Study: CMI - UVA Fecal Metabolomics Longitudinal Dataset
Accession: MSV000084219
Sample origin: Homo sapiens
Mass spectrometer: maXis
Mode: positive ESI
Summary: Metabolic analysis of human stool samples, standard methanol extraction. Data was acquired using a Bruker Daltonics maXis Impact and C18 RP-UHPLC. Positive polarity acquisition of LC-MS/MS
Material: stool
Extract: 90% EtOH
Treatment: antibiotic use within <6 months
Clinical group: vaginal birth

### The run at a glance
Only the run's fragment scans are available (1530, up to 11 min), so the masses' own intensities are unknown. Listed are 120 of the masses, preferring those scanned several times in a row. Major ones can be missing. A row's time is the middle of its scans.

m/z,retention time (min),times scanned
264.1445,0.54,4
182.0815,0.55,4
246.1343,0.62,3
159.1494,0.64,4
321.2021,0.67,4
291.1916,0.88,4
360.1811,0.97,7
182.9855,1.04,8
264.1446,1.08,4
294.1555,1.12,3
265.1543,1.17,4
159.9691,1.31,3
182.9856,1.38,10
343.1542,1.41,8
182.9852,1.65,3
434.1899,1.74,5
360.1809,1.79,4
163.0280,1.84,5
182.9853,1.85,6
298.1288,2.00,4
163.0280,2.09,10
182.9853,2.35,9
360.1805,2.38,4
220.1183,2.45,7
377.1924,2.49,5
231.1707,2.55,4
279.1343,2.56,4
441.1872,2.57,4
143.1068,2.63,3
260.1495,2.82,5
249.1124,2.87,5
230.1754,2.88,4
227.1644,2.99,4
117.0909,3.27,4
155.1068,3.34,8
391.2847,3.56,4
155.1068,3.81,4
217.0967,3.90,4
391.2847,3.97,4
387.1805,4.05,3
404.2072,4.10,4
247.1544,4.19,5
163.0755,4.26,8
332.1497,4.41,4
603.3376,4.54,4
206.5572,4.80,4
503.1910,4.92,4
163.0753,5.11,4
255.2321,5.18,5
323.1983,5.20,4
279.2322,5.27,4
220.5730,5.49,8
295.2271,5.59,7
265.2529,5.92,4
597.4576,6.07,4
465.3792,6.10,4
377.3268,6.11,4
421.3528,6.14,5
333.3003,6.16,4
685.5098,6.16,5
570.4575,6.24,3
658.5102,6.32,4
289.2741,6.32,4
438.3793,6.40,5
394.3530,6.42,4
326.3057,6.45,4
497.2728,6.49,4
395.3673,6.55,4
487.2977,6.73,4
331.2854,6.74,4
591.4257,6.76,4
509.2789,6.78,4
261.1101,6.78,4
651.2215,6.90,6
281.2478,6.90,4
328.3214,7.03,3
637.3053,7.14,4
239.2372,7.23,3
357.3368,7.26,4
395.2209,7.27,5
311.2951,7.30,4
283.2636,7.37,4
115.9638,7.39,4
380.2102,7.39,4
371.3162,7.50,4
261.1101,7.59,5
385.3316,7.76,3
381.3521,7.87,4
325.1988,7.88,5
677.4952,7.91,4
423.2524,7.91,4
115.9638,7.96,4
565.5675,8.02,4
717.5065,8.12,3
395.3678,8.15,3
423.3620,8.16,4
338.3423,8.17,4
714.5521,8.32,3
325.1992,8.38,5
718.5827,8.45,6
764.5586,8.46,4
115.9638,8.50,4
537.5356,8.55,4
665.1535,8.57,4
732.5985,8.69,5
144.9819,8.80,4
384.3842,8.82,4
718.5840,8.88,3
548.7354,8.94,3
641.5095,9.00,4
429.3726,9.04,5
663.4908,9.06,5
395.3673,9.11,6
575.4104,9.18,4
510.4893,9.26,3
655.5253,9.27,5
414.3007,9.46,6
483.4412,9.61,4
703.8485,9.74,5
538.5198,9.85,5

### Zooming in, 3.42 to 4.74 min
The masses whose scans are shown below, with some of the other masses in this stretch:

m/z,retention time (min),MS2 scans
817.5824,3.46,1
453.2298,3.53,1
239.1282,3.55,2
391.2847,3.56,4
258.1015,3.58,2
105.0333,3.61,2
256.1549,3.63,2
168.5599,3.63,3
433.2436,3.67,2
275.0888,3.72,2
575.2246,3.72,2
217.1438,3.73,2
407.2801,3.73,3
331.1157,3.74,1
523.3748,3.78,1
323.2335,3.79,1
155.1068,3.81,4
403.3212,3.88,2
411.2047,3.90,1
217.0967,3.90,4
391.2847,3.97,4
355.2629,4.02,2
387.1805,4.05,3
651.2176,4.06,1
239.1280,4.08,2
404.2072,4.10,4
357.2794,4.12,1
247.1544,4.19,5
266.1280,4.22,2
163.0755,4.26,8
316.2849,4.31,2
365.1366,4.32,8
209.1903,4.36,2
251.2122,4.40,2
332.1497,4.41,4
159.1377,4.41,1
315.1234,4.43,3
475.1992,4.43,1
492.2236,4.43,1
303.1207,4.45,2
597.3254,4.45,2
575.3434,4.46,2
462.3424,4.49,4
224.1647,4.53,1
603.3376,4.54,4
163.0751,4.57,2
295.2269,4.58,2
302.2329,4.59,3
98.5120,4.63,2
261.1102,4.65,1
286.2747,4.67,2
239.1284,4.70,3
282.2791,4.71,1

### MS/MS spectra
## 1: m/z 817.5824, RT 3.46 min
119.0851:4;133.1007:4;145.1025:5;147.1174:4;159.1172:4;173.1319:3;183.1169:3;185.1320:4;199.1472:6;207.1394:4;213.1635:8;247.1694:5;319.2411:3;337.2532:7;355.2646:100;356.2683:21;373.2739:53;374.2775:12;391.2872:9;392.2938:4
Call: Ion formula C48H81O10+; adduct and structure open.

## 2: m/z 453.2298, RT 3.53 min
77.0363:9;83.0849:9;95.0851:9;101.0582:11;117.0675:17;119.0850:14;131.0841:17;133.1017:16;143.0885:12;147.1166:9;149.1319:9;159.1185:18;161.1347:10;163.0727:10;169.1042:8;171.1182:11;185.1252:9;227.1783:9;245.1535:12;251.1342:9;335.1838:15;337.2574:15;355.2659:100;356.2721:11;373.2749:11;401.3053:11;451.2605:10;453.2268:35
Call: Fragments with one fitting formula: 149.1319 C11H17+, 147.1166 C11H15+, 119.0850 C9H11+, 95.0851 C7H11+.

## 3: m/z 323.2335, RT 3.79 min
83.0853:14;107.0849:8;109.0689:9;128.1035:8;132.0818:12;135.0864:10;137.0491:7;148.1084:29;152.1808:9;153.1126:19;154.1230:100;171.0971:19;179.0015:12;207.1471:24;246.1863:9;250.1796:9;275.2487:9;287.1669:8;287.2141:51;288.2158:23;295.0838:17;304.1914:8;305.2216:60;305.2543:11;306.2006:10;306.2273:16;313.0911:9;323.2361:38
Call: Likely formula C18H30N2O3 ([M+H]+, ion C18H31N2O3+).

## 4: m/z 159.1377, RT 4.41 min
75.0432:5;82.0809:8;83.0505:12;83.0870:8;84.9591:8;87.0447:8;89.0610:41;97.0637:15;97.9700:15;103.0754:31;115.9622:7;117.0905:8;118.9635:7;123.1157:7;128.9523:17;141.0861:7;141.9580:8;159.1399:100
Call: Neutral losses: 2 H2O to 123.1157, C3H6 to 117.0905, C4H8 to 103.0754. Fragments with one fitting formula: 117.0905 C6H13O2+, 103.0754 C5H11O2+.

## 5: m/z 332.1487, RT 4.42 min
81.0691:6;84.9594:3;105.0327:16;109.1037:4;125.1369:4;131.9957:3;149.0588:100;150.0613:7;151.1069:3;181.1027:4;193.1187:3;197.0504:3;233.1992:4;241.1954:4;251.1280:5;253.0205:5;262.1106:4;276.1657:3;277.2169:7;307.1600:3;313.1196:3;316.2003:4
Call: Ion formula C18H22NO5+; adduct and structure open. This scan alone may not settle the call. Estimated probability 0.95.
Assigned peaks: m/z 251.1280 C14H19O4+ loss of C4H3NO; m/z 149.0588 C9H9O2+; m/z 105.0327 C7H5O+; m/z 81.0691 C6H9+

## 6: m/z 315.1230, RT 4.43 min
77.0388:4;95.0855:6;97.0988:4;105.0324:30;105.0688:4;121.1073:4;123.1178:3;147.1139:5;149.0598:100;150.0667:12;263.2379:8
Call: Tentatively Diethylene glycol dibenzoate, O=C(OCCOCCOC(=O)c1ccccc1)c1ccccc1 or a related isomer (C18H18O5, [M+H]+). This scan alone may not settle the call. Estimated probability 0.54.
Possible structures for C18H18O5 [M+H]+ (probability): Diethylene glycol dibenzoate, O=C(OCCOCCOC(=O)c1ccccc1)c1ccccc1 0.46; none of these 0.54
Assigned peaks: m/z 150.0667 C9H10O2+•; m/z 149.0598 C9H9O2+; m/z 95.0855 C7H11+

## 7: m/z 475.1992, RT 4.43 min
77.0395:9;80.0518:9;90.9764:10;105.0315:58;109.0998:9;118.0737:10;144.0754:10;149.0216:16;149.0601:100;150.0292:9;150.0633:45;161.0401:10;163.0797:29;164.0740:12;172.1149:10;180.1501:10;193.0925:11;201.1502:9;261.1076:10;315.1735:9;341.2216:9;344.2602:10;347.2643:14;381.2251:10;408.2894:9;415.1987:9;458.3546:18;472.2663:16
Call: Fragments with one fitting formula: 150.0292 C6H4N3O2+.

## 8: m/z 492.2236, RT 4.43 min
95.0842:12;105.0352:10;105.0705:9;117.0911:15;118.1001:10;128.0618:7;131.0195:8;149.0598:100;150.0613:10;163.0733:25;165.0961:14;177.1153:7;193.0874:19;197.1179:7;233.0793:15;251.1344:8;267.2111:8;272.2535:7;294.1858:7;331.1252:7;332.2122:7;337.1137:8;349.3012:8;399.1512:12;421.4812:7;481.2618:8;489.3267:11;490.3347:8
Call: Likely formula C25H30O9 ([M+NH4]+, ion C25H34NO9+). This scan alone may not settle the call. Estimated probability 0.86.
Assigned peaks: m/z 399.1512 C18H25NO9+•; m/z 294.1858 C20H24NO+; m/z 267.2111 C20H27+; m/z 197.1179 C11H17O3+; m/z 149.0598 C9H9O2+; m/z 117.0911 C6H13O2+; m/z 105.0705 C8H9+

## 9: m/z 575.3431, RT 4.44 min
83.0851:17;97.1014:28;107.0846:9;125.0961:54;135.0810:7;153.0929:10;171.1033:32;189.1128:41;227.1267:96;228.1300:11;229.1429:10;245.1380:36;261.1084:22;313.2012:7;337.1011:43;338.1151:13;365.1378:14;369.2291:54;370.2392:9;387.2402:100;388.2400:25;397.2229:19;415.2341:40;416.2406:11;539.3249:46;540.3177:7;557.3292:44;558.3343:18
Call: Ion formula probably C29H51O11+. This scan alone may not settle the call.

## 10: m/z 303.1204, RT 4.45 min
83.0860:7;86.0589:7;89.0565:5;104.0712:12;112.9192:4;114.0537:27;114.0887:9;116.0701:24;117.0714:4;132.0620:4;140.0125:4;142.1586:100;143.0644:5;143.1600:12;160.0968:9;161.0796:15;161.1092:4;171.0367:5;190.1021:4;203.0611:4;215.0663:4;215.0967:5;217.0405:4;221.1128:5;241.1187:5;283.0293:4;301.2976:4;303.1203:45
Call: Fragments with one fitting formula: 160.0968 C7H14NO3+, 142.1586 C9H20N+, 116.0701 C5H10NO2+, 83.0860 C6H11+.

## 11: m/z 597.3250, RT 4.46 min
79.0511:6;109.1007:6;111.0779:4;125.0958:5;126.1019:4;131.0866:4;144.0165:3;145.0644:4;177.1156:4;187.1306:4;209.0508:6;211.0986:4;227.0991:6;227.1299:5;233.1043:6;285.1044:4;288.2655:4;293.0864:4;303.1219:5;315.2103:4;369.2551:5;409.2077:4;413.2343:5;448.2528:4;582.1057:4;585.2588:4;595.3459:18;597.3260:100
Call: Ion formula probably C29H50NaO11+. This ion alone may not settle the call.

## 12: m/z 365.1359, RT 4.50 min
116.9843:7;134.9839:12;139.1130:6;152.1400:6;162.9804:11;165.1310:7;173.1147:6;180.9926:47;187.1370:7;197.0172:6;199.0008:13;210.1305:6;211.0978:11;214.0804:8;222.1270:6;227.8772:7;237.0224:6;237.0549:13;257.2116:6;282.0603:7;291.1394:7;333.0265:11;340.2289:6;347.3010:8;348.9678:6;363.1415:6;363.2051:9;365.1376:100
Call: Ion formula probably C20H22NaO5+.

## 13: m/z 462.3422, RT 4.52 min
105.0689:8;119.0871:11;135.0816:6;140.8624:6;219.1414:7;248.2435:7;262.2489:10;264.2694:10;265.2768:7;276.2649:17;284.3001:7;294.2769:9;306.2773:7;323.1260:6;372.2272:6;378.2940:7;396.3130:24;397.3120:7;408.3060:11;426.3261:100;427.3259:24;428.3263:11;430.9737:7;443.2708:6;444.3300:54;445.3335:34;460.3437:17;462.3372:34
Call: Ion formula probably C24H48NO7+.

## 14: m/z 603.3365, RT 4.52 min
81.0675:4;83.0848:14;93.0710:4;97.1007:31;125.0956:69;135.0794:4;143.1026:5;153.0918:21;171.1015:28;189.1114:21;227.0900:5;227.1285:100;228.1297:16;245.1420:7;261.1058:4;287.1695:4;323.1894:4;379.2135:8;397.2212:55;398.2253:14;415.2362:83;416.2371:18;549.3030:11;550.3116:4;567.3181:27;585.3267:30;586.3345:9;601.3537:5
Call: Ion formula probably C30H51O12+.
Assigned peaks: m/z 585.3267 C30H49O11+ loss of H2O; m/z 567.3181 C30H47O10+ loss of 2 H2O; m/z 397.2212 C21H33O7+; m/z 227.1285 C12H19O4+; m/z 189.1114 C9H17O4+; m/z 171.1015 C9H15O3+; m/z 153.0918 C9H13O2+; m/z 125.0956 C8H13O+; m/z 97.1007 C7H13+; m/z 83.0848 C6H11+

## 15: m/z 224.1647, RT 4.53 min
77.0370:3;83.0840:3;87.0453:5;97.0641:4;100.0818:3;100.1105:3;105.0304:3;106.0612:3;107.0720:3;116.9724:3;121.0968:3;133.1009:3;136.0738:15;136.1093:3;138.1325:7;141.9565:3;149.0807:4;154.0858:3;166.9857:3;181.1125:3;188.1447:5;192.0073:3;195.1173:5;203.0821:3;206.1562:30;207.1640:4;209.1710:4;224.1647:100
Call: Ion formula probably C13H22NO2+.

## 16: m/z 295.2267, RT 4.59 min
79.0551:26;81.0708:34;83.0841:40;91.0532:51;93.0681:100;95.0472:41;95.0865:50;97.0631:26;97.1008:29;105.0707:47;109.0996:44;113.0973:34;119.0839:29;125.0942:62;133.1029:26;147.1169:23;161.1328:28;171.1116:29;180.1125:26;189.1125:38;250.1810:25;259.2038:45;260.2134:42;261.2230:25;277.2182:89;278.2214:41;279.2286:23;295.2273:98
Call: Ion formula C18H31O3+; adduct and structure open.

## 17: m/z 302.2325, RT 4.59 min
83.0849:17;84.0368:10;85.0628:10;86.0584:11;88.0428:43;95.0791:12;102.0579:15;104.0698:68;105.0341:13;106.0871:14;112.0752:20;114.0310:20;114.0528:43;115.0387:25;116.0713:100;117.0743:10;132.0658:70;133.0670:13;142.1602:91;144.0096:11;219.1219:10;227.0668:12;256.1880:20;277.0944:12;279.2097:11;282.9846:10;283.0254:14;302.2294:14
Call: Ion formula probably C16H32NO4+. Estimated probability 0.82.
Assigned peaks: m/z 302.2294 C16H32NO4+ (precursor); m/z 132.0658 C5H10NO3+; m/z 116.0713 C5H10NO2+; m/z 115.0387 C5H7O3+; m/z 112.0752 C6H10NO+; m/z 106.0871 C4H12NO2+; m/z 105.0341 C7H5O+; m/z 104.0698 C4H10NO2+; m/z 83.0849 C6H11+

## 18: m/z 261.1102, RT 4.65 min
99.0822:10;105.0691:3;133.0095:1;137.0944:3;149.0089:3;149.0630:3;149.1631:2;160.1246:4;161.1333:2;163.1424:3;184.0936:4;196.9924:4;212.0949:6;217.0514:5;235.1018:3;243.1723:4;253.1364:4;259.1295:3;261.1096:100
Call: Ion formula probably C13H18NaO4+. This scan alone may not settle the call.

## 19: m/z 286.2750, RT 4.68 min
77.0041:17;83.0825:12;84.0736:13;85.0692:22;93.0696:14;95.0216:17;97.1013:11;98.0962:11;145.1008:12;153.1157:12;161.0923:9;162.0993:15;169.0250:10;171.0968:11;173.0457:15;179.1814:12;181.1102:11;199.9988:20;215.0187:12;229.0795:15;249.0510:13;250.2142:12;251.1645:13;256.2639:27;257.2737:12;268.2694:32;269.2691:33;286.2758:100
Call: Neutral losses: CH2O to 256.2639. Fragments with one fitting formula: 98.0962 C6H12N+, 97.1013 C7H13+.

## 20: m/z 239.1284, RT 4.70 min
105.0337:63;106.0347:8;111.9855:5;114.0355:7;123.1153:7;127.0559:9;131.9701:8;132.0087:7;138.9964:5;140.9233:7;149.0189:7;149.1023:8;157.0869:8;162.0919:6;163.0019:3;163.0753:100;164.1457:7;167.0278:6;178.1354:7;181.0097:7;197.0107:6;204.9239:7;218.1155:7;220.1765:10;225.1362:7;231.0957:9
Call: Ion formula probably C13H19O4+. Estimated probability 0.57.
Assigned peaks: m/z 163.0753 C10H11O2+ loss of C3H8O2; m/z 105.0337 C7H5O+

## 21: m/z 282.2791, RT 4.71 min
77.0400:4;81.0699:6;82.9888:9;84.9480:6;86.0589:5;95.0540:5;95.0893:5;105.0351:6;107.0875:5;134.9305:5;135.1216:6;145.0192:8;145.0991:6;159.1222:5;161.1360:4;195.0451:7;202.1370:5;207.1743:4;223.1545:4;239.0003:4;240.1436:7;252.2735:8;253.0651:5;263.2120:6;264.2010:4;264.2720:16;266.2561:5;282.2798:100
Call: Ion formula probably C18H36NO+.

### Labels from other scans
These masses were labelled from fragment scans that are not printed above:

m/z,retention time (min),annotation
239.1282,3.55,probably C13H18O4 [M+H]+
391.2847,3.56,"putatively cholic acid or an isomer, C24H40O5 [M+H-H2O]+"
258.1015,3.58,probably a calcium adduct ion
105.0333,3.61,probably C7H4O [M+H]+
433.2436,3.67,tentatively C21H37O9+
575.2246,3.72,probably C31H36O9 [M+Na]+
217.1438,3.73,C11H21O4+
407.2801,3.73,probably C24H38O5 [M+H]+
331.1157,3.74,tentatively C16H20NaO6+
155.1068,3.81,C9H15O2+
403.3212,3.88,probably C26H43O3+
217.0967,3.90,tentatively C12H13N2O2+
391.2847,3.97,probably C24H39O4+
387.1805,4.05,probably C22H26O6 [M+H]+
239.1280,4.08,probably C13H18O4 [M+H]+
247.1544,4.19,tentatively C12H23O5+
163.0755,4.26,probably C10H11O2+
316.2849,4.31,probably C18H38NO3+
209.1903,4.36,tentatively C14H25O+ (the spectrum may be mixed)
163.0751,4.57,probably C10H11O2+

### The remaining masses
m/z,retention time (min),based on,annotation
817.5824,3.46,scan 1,probably C48H81O10+
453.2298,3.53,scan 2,unassigned
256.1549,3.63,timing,probably [M+NH4]+ of the molecule that gives 239.1282 (C13H18O4)
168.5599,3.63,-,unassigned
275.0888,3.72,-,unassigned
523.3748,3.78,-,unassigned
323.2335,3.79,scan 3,probably C18H30N2O3 [M+H]+
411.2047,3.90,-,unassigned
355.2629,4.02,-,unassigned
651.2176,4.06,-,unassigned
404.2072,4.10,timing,probably [M+NH4]+ of the molecule that gives 387.1805 (C22H26O6)
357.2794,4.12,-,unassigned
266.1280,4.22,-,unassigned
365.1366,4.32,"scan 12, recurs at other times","tentatively C20H22NaO5+ (perhaps background, or a peak's tail)"
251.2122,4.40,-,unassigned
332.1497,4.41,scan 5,probably C18H22NO5+
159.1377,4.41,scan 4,unassigned
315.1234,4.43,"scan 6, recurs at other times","tentatively Diethylene glycol dibenzoate or an isomer, C18H18O5 [M+H]+, usually a lab contaminant (perhaps background, or a peak's tail)"
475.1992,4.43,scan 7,unassigned
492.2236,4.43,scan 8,probably C25H30O9 [M+NH4]+
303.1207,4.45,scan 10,unassigned
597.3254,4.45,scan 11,tentatively C29H50NaO11+
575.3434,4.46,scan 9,tentatively C29H51O11+
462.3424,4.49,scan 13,tentatively C24H48NO7+
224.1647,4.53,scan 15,tentatively C13H22NO2+
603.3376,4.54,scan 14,tentatively C30H51O12+
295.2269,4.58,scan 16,probably C18H31O3+
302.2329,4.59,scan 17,tentatively C16H32NO4+
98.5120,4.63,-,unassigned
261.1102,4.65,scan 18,tentatively C13H18NaO4+
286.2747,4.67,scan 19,unassigned
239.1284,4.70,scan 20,tentatively C13H19O4+
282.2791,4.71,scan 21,tentatively C18H36NO+

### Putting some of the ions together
- At 3.55 min, 2 masses probably come from one molecule, C13H18O4: 239.1282 [M+H]+ and 256.1549 [M+NH4]+.
- At 4.05 min, 2 masses probably come from one molecule, C22H26O6: 387.1805 [M+H]+ and 404.2072 [M+NH4]+.